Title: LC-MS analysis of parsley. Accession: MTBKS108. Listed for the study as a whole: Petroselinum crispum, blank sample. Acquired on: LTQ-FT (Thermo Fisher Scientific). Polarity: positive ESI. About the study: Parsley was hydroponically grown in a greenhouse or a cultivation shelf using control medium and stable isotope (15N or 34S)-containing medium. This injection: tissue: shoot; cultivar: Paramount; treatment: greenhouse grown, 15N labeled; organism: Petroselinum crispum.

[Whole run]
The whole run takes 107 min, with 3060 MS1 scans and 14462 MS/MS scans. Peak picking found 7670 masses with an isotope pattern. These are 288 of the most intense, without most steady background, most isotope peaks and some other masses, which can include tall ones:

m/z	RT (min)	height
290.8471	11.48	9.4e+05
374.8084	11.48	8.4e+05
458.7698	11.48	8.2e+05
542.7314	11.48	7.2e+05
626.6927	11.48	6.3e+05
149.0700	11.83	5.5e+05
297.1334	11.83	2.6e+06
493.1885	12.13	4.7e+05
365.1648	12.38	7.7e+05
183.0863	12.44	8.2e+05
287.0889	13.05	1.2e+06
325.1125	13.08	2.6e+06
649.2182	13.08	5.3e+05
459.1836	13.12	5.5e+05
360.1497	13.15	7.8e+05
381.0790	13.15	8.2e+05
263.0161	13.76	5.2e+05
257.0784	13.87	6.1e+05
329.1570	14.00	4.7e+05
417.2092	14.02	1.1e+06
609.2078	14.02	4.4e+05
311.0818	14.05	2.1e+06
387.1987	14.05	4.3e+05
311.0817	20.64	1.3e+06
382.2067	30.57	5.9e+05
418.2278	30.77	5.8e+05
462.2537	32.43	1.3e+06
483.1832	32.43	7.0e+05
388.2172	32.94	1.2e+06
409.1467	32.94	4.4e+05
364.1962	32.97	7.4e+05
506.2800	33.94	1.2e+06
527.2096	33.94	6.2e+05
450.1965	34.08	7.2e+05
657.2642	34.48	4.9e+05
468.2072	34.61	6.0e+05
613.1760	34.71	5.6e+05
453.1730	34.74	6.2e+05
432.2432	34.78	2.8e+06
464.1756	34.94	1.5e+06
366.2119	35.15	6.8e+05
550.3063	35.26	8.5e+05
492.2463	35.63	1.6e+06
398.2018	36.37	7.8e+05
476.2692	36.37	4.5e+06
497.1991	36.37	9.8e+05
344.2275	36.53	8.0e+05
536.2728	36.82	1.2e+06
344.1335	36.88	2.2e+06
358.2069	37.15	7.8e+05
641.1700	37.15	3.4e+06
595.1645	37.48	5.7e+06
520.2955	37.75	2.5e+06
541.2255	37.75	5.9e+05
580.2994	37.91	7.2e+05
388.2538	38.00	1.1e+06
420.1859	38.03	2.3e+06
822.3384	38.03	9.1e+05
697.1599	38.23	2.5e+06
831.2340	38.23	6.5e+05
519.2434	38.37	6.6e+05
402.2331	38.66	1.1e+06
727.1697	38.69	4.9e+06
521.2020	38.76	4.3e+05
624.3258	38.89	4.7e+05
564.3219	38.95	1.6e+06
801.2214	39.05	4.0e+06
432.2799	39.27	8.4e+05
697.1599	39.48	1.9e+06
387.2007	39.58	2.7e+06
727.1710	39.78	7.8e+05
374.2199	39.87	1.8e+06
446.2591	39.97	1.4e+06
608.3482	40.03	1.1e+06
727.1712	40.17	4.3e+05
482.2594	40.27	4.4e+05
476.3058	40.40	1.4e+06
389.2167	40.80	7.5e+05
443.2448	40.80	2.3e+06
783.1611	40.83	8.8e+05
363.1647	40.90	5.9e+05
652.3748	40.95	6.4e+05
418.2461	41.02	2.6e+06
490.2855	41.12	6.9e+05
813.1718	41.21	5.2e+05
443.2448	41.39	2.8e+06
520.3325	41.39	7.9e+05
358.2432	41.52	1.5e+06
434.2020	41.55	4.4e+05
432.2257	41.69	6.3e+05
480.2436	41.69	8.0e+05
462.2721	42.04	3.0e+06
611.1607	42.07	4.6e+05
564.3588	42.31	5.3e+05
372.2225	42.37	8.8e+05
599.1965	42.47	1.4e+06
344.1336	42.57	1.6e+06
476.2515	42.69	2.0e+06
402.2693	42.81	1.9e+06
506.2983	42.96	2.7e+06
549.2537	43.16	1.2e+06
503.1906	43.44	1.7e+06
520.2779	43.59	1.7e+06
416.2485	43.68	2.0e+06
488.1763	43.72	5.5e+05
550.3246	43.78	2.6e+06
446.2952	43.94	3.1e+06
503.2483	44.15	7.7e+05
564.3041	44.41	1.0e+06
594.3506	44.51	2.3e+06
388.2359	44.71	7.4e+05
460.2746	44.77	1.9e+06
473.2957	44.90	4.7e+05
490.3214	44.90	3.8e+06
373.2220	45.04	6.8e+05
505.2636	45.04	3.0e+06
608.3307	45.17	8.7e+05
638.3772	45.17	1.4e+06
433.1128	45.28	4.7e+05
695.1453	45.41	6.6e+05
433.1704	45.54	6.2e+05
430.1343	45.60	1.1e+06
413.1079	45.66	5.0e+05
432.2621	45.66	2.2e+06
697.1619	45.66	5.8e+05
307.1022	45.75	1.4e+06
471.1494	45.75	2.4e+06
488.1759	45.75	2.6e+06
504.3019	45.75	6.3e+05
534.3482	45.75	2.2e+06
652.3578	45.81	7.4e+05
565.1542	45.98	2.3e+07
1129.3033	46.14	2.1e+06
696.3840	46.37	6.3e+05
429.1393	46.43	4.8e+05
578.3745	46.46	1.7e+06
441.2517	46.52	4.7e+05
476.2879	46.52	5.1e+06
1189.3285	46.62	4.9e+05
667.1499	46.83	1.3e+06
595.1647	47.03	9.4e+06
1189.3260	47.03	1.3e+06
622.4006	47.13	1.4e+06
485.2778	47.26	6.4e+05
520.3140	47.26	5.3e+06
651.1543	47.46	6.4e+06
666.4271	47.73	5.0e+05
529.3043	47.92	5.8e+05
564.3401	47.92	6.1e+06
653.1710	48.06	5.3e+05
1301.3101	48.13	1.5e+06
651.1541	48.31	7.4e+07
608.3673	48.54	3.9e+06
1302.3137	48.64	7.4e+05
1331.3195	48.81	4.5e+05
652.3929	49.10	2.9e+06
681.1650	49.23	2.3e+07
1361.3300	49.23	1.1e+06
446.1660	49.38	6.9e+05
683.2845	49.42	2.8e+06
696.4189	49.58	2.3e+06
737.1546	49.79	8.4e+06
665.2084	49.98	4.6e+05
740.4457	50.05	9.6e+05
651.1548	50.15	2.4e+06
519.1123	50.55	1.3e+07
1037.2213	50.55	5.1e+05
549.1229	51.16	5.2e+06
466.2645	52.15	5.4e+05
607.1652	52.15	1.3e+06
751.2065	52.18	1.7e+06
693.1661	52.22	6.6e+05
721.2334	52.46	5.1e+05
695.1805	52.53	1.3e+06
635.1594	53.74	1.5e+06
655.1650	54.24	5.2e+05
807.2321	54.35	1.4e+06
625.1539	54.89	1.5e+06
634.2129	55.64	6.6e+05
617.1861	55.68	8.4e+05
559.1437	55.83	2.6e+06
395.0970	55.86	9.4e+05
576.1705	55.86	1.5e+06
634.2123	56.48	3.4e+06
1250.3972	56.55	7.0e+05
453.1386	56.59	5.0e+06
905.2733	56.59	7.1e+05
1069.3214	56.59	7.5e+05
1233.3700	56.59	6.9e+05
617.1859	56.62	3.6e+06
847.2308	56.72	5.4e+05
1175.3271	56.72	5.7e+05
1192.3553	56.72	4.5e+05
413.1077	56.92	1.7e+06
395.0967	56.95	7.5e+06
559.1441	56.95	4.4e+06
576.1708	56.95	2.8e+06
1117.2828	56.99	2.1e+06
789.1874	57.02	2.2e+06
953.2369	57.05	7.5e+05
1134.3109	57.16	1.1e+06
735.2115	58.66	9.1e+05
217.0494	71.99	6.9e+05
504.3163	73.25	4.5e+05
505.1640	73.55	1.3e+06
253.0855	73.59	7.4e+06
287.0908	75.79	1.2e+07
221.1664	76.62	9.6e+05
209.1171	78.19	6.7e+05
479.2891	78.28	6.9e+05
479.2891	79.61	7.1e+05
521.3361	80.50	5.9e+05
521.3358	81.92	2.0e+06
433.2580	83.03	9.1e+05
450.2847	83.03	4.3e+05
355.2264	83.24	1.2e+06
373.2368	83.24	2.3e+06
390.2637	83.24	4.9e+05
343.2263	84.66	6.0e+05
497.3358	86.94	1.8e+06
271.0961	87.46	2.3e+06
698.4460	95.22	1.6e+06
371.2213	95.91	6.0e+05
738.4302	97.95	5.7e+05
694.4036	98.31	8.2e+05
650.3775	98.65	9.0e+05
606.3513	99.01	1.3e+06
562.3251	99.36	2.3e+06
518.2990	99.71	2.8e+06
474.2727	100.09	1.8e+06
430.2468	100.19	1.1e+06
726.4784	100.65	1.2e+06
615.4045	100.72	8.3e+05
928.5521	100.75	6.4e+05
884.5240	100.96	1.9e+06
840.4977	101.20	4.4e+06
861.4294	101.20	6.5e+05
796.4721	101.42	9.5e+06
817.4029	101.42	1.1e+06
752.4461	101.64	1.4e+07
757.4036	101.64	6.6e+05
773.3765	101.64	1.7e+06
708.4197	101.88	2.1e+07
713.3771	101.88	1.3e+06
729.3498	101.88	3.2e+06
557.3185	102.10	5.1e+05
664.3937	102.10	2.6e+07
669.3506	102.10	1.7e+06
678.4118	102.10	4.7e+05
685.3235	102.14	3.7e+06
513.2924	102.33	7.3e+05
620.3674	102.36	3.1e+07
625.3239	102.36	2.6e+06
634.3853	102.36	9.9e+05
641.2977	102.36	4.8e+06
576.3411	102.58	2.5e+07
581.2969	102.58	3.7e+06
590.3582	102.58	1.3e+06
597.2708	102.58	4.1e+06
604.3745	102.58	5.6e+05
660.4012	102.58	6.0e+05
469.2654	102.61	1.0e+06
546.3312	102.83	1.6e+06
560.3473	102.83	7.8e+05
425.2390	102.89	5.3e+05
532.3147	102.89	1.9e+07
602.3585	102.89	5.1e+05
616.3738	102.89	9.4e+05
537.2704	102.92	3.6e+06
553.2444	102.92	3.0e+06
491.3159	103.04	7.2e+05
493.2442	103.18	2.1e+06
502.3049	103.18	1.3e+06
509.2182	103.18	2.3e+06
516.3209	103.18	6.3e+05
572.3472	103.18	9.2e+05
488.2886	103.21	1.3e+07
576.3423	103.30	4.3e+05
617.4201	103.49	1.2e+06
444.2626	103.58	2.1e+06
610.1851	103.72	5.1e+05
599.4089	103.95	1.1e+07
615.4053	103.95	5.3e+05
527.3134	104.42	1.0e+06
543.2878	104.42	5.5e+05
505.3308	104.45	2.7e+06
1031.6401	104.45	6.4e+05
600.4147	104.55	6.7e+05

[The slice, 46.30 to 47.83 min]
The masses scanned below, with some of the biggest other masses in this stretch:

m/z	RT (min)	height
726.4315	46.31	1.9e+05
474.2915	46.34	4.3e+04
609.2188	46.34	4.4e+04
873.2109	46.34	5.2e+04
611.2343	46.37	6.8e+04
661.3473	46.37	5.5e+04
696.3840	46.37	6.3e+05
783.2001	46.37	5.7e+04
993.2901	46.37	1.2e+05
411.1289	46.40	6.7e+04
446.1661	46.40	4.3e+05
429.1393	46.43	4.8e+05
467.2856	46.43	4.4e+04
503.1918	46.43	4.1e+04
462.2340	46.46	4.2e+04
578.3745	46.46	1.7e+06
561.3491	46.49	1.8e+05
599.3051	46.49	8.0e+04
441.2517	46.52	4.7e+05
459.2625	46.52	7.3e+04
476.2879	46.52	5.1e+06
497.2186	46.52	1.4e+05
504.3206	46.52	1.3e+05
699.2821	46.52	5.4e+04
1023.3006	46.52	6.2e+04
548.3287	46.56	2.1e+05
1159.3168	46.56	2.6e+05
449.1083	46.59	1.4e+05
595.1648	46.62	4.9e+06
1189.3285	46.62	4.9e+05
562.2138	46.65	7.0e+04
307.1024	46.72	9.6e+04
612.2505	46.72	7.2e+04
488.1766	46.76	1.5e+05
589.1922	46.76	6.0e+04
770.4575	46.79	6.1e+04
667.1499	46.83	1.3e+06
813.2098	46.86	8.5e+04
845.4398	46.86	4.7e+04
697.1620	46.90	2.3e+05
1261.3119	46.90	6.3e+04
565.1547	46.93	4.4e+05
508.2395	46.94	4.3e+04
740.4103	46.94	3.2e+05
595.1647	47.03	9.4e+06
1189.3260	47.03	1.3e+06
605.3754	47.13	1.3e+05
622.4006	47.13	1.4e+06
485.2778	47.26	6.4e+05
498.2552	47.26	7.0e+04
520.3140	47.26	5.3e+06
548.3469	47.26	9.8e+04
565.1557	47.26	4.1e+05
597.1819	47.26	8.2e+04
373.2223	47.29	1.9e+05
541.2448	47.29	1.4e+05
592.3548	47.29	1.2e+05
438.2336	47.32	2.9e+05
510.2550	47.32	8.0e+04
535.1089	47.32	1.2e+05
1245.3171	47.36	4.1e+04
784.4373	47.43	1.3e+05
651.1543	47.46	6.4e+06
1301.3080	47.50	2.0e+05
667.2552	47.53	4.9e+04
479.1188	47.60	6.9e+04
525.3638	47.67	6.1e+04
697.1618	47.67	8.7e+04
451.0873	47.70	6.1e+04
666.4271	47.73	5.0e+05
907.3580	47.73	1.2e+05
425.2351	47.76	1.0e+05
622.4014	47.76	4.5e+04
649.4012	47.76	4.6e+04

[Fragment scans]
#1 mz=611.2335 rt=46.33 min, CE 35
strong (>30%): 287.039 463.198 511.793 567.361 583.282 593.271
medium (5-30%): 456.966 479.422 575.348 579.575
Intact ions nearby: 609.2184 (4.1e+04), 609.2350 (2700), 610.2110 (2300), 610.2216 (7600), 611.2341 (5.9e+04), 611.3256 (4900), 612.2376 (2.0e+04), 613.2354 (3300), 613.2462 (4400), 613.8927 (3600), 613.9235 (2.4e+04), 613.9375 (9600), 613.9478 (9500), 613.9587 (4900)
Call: Ion formula probably C29H39O14+. Much of the strong signal is not assigned to this ion.

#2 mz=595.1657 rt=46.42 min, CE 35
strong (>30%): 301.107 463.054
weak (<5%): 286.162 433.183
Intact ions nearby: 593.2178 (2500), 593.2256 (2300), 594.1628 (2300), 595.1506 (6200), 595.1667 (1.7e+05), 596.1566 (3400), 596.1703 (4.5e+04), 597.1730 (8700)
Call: Ion formula probably C27H31O15+. This scan alone may not settle the call. Confidence 0.90.
Peak assignments: 301.107 C17H17O5+

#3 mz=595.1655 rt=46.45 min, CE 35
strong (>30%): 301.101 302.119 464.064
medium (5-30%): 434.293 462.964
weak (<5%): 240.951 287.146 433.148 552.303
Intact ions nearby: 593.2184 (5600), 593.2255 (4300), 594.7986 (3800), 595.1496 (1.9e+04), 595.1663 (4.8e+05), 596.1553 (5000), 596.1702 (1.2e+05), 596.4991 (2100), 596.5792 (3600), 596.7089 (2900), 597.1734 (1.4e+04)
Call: Ion formula probably C27H31O15+.

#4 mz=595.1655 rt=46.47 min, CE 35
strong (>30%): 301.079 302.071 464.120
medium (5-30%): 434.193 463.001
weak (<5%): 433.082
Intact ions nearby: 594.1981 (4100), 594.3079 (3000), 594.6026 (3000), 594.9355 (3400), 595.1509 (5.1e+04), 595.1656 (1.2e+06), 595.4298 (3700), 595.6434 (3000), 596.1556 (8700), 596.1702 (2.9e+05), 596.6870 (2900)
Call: Ion formula probably C27H31O15+. This scan alone may not settle the call.

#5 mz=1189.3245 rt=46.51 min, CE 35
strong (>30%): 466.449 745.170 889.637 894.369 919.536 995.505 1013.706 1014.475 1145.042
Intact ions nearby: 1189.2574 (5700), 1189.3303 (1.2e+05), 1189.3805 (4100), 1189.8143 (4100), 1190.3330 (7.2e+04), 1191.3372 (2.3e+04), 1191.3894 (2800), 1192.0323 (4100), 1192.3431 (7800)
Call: Ion formula probably C54H61O30+. This scan alone may not settle the call. Much of the strong signal is not assigned to this ion.

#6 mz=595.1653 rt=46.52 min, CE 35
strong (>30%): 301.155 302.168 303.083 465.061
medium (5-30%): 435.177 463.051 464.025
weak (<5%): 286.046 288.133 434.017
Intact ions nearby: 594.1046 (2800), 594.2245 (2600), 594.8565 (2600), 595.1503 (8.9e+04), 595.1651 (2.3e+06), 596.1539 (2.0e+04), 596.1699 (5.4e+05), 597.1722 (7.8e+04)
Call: Ion formula probably C27H31O15+. This scan alone may not settle the call.

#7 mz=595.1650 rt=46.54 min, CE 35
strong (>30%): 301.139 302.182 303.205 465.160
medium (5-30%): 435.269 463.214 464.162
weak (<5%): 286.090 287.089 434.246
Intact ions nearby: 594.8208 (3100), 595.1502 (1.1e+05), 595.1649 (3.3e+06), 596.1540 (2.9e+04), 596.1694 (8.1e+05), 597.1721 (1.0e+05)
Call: Ion formula probably C27H31O15+. This scan alone may not settle the call. Much of the strong signal is not assigned to this ion.

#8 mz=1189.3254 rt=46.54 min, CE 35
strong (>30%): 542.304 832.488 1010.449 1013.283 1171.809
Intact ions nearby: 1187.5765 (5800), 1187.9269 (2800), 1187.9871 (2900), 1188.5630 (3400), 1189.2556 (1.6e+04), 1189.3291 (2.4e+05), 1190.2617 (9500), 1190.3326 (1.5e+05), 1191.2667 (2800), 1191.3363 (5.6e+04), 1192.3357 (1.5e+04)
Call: Ion formula probably C54H61O30+. This scan alone may not settle the call. Much of the strong signal is not assigned to this ion.

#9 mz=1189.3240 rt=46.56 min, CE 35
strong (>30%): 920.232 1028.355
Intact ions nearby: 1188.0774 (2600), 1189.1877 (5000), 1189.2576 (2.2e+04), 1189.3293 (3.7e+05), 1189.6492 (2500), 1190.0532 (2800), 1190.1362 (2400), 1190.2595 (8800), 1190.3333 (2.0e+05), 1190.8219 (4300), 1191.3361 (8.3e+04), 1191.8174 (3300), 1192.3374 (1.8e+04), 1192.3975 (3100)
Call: Ion formula probably C54H61O30+. This scan alone may not settle the call.

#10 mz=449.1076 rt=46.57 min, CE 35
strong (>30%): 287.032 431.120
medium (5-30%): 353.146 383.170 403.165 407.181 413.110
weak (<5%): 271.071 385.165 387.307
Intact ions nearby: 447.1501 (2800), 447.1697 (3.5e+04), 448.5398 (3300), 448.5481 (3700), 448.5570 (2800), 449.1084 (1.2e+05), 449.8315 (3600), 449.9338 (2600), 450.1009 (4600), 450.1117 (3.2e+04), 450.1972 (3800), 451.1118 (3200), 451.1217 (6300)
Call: Ion formula probably C21H21O11+. This scan alone may not settle the call.

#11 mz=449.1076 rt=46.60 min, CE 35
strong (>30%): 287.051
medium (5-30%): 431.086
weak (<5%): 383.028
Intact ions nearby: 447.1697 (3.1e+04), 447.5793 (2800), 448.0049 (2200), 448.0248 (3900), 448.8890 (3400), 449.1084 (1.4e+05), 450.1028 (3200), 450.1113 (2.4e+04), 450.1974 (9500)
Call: Ion formula probably C21H21O11+. Much of the strong signal is not assigned to this ion.

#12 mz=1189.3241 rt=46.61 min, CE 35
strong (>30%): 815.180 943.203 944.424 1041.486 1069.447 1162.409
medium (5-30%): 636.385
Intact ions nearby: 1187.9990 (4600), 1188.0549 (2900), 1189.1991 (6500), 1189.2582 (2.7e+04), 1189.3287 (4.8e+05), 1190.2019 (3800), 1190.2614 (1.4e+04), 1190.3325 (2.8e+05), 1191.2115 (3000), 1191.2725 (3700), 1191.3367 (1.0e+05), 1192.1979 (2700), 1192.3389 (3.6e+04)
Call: Ion formula probably C54H61O30+. This scan alone may not settle the call. Much of the strong signal is not assigned to this ion.

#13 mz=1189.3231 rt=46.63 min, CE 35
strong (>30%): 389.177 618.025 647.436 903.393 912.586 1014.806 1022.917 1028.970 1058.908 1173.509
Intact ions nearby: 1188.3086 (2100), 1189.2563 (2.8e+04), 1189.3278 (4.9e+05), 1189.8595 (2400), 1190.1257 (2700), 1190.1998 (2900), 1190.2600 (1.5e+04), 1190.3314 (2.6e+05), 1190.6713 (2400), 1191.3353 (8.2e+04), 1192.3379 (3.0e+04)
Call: Ion formula probably C54H61O30+. Much of the strong signal is not assigned to this ion.

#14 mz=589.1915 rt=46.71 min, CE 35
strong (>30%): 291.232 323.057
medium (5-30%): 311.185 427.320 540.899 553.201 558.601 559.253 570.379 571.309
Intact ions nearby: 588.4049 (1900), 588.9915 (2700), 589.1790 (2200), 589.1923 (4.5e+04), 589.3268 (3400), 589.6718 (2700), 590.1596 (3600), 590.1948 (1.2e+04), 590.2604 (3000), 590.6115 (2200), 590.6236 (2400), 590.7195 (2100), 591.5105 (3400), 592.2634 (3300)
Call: Ion formula probably C29H33O13+.

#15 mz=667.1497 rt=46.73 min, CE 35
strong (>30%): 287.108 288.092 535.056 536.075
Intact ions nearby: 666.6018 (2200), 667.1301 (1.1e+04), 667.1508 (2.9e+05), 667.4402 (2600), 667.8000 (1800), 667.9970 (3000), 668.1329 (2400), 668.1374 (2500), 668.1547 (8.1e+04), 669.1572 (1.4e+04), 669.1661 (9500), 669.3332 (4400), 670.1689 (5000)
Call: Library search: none. Ranked ion formulas (unconfirmed): C27H32NaO18+ 0.20.

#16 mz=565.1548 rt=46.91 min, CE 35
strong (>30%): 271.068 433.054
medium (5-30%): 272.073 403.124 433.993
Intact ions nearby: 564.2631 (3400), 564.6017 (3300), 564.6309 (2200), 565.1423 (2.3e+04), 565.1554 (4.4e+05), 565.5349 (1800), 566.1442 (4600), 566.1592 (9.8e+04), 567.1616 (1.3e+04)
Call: Composition C26H29O14+; not identified further. This scan alone may not settle the call.

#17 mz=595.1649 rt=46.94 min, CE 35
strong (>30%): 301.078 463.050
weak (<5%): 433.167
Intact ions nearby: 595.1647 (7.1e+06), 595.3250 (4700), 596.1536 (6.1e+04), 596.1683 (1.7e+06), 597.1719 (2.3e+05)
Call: Ion formula probably C27H31O15+. Confidence 0.59.
Peak assignments: 301.078 C9H17O11+; 463.050 C20H15O13+

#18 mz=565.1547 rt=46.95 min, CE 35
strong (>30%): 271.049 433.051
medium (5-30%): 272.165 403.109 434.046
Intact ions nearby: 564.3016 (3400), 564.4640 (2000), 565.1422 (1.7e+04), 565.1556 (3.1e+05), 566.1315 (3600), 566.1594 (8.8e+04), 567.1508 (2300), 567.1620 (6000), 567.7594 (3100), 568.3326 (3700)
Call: Composition C26H29O14+; not identified further. This scan alone may not settle the call. Much of the strong signal is not assigned to this ion.

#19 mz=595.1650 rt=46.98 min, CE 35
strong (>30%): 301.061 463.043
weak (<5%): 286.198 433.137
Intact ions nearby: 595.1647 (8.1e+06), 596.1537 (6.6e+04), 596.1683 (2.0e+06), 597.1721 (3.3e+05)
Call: Composition C27H31O15+; not identified further. This scan alone may not settle the call. Much of the strong signal is not assigned to this ion.

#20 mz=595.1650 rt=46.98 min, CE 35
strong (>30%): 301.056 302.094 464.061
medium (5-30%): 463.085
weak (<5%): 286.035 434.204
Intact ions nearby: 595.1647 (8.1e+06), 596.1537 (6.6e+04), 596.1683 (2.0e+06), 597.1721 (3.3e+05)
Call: Composition C27H31O15+; not identified further. Confidence 0.95.
Chance of each structure for C27H31O15 [M]+: Cyanidin-3-O-rutinoside, CC1OC(OCC2OC(Oc3cc4c(O)cc(O)cc4[o+]c3-c3ccc(O)c(O)c3)C(O)C(O)C2O)C(O)C(O)C1O, p=14%; other, p=86%
Peak assignments: 301.056 C12H13O9+; 302.094 C20H14O3+•; 463.085 C21H19O12+

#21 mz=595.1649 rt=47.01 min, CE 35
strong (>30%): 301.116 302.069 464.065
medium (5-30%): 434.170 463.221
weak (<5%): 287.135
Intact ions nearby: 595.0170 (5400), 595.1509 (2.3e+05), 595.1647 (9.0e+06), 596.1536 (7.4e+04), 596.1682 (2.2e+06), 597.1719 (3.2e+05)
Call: Composition C27H31O15+; not identified further. This scan alone may not settle the call. Much of the strong signal is not assigned to this ion.

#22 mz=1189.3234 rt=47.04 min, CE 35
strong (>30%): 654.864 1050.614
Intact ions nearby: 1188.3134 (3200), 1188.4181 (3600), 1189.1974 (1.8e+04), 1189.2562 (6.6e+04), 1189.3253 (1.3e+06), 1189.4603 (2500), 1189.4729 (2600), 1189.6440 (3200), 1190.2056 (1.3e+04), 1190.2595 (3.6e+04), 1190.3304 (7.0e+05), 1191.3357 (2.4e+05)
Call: Ion formula probably C54H61O30+. This scan alone may not settle the call. Much of the strong signal is not assigned to this ion.

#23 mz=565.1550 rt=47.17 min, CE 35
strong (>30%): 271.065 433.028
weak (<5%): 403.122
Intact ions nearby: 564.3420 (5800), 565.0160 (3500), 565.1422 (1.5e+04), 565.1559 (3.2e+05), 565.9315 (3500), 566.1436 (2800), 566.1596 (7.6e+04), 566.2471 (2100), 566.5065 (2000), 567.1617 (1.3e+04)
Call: Composition C26H29O14+; not identified further. This scan alone may not settle the call. Confidence 0.92.
Chance of each structure for C26H28O14 [M+H]+: CC(=O)OCC1OC(OC2=CC(=O)c3c(O)c(C)c(C)c(O)c3C2=O)C(OC(C)=O)C(OC(C)=O)C1OC(C)=O, p=15%; other, p=85%
Peak assignments: 271.065 C8H15O10+

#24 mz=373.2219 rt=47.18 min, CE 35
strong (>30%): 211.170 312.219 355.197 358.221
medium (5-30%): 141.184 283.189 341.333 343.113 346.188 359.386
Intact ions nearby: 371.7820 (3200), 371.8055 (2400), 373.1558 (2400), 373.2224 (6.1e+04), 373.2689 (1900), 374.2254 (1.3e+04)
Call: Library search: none. Formula: undetermined. Neutral losses: C6H10O5 to 211.170.

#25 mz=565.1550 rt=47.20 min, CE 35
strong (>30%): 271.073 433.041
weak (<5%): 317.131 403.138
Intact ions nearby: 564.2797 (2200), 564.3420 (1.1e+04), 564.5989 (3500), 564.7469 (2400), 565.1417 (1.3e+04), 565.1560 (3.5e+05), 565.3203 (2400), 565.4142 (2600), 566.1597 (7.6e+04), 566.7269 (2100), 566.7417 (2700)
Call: Composition C26H29O14+; not identified further. This scan alone may not settle the call.

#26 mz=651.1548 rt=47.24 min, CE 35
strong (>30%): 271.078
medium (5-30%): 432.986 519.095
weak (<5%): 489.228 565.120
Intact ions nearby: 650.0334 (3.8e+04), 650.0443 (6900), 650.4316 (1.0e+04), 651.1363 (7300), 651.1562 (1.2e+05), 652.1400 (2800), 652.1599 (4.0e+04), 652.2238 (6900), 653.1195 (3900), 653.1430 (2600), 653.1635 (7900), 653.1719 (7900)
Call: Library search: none. Ranked ion formulas (unconfirmed): C27H32NaO17+ 0.11.

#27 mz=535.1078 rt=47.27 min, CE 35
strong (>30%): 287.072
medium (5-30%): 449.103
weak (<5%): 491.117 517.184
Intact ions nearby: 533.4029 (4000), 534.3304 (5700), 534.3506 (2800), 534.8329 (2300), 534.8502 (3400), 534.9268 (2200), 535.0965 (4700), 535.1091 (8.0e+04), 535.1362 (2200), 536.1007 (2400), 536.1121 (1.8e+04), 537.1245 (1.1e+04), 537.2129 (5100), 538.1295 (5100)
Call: Ion formula probably C24H23O14+. Confidence 0.60.
Peak assignments: 287.072 C19H11O3+

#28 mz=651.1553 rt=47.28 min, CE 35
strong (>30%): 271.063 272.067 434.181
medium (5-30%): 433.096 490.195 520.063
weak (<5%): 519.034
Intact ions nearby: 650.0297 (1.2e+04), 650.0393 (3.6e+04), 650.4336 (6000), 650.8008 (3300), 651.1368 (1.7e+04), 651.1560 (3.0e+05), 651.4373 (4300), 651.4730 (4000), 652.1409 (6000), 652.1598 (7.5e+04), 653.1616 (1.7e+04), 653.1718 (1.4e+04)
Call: Ion formula probably C29H31O17+. Much of the strong signal is not assigned to this ion.

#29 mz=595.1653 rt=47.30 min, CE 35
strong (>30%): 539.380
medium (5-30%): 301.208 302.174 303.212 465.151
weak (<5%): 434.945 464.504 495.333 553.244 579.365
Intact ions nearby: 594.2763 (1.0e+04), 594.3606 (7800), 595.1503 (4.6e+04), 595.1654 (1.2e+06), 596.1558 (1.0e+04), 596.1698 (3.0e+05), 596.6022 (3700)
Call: Ion formula probably C27H31O15+. This scan alone may not settle the call. Much of the strong signal is not assigned to this ion.

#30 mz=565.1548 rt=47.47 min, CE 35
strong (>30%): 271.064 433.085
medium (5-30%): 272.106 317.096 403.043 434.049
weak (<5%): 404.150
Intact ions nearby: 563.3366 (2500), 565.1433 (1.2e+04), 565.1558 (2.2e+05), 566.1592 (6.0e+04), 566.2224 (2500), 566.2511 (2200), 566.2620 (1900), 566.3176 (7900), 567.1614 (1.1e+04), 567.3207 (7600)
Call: Ion formula probably C26H29O14+. This scan alone may not settle the call.

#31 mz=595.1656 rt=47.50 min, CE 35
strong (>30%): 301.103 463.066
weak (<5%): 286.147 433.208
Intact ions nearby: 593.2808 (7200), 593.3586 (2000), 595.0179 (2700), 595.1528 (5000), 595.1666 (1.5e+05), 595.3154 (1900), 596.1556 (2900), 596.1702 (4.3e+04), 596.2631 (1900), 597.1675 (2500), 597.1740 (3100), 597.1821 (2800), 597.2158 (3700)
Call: Ion formula probably C27H31O15+. This spectrum alone may not be enough to confirm it.

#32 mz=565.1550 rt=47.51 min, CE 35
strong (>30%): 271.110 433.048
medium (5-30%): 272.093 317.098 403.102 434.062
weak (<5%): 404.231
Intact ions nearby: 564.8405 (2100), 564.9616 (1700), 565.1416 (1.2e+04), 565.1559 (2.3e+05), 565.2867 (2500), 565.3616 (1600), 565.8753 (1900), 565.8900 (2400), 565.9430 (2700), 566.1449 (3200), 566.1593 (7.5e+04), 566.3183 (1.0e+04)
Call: Composition C26H29O14+; not identified further. This scan alone may not settle the call.

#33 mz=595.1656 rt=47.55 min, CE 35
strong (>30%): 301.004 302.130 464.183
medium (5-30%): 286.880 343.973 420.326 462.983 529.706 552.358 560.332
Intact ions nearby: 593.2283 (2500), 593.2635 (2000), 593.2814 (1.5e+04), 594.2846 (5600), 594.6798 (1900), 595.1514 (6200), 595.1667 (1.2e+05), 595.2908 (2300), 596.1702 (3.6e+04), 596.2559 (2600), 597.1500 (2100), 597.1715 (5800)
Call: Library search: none. Ranked ion formulas (unconfirmed): C19H37N2O15P2+ 0.08.

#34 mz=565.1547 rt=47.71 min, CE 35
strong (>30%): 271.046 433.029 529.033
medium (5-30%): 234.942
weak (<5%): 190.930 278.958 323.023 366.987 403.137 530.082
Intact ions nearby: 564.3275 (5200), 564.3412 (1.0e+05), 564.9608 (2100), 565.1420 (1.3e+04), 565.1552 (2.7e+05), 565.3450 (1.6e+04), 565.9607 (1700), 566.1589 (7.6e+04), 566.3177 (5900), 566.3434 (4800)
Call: Composition C26H29O14+; not identified further. This scan alone may not settle the call. Confidence 0.95.
Chance of each structure: Apiin, O=c1cc(-c2ccc(O)cc2)oc2cc(OC3OC(CO)C(O)C(O)C3OC3OCC(O)(CO)C3O)cc(O)c12 as [M+H]+, p=21%; Pelargonidin 3-lathyroside, OCC1OC(Oc2cc3c(O)cc(O)cc3[o+]c2-c2ccc(O)cc2)C(OC2OCC(O)C(O)C2O)C(O)C1O as [M]+, p=4%; other, p=75%
Peak assignments: 271.046 C11H11O8+

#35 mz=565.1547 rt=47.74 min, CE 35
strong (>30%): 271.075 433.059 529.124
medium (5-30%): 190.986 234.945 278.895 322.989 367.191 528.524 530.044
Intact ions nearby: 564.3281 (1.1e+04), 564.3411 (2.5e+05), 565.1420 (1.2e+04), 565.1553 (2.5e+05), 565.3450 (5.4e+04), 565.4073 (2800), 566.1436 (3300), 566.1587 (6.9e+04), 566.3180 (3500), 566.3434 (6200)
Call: Composition C26H29O14+; not identified further. This scan alone may not settle the call.

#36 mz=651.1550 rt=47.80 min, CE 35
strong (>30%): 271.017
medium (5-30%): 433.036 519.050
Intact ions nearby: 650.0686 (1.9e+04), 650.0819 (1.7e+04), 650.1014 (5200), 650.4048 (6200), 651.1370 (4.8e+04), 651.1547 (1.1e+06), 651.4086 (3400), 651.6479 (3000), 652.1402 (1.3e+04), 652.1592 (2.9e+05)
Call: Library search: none. Ranked ion formulas (unconfirmed): C23H32N4O16P+ 0.09.

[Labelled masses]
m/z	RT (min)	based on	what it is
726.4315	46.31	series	probably an ethoxylated polymer, one of a series with steps of C2H4O
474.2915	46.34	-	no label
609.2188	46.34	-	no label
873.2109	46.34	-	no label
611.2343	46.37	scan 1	tentatively C29H39O14+ (the spectrum may be mixed)
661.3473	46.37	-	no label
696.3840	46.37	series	probably an ethoxylated polymer, one of a series with steps of C2H4O
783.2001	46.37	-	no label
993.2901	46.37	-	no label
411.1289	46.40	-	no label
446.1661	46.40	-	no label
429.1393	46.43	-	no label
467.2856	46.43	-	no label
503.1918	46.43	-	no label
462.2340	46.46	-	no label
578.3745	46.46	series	probably an ethoxylated polymer, one of a series with steps of C2H4O
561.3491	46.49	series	probably an ethoxylated polymer, one of a series with steps of C2H4O
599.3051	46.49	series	probably an ethoxylated polymer, one of a series with steps of C2H4O
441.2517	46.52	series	probably an ethoxylated polymer, one of a series with steps of C2H4O
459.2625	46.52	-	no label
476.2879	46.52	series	probably an ethoxylated polymer, one of a series with steps of C2H4O
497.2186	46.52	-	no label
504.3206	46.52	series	probably an ethoxylated polymer, one of a series with steps of C2H4O
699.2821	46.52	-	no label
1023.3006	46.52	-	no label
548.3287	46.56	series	probably an ethoxylated polymer, one of a series with steps of C2H4O
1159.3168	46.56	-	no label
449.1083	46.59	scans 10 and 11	tentatively C21H21O11+
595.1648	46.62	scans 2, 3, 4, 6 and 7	tentatively C27H31O15+
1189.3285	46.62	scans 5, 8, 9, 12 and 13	tentatively C54H61O30+ (the spectrum may be mixed)
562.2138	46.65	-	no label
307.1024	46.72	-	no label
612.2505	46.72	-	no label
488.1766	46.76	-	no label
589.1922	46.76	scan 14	tentatively C29H33O13+
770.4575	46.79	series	probably an ethoxylated polymer, one of a series with steps of C2H4O
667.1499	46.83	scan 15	no label
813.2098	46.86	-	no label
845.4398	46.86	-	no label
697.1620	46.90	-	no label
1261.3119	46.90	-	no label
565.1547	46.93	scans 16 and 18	probably C26H29O14+
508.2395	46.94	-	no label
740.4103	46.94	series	probably an ethoxylated polymer, one of a series with steps of C2H4O
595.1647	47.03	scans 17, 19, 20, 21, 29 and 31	tentatively C27H31O15+
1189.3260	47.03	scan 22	tentatively C54H61O30+ (the spectrum may be mixed)
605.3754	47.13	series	probably an ethoxylated polymer, one of a series with steps of C2H4O
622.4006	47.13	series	probably an ethoxylated polymer, one of a series with steps of C2H4O
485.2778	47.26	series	probably an ethoxylated polymer, one of a series with steps of C2H4O
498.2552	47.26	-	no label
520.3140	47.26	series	probably an ethoxylated polymer, one of a series with steps of C2H4O
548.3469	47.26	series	probably an ethoxylated polymer, one of a series with steps of C2H4O
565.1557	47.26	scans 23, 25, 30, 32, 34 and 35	probably C26H29O14+
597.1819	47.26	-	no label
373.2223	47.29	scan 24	no label
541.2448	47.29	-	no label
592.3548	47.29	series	probably an ethoxylated polymer, one of a series with steps of C2H4O
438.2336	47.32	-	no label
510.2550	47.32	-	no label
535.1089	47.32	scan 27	tentatively C24H23O14+
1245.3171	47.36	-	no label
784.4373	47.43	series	probably an ethoxylated polymer, one of a series with steps of C2H4O
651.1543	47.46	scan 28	tentatively C29H31O17+ (the spectrum may be mixed)
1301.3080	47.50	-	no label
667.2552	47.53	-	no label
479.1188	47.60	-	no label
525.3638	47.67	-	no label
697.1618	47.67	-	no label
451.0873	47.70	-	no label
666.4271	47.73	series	probably an ethoxylated polymer, one of a series with steps of C2H4O
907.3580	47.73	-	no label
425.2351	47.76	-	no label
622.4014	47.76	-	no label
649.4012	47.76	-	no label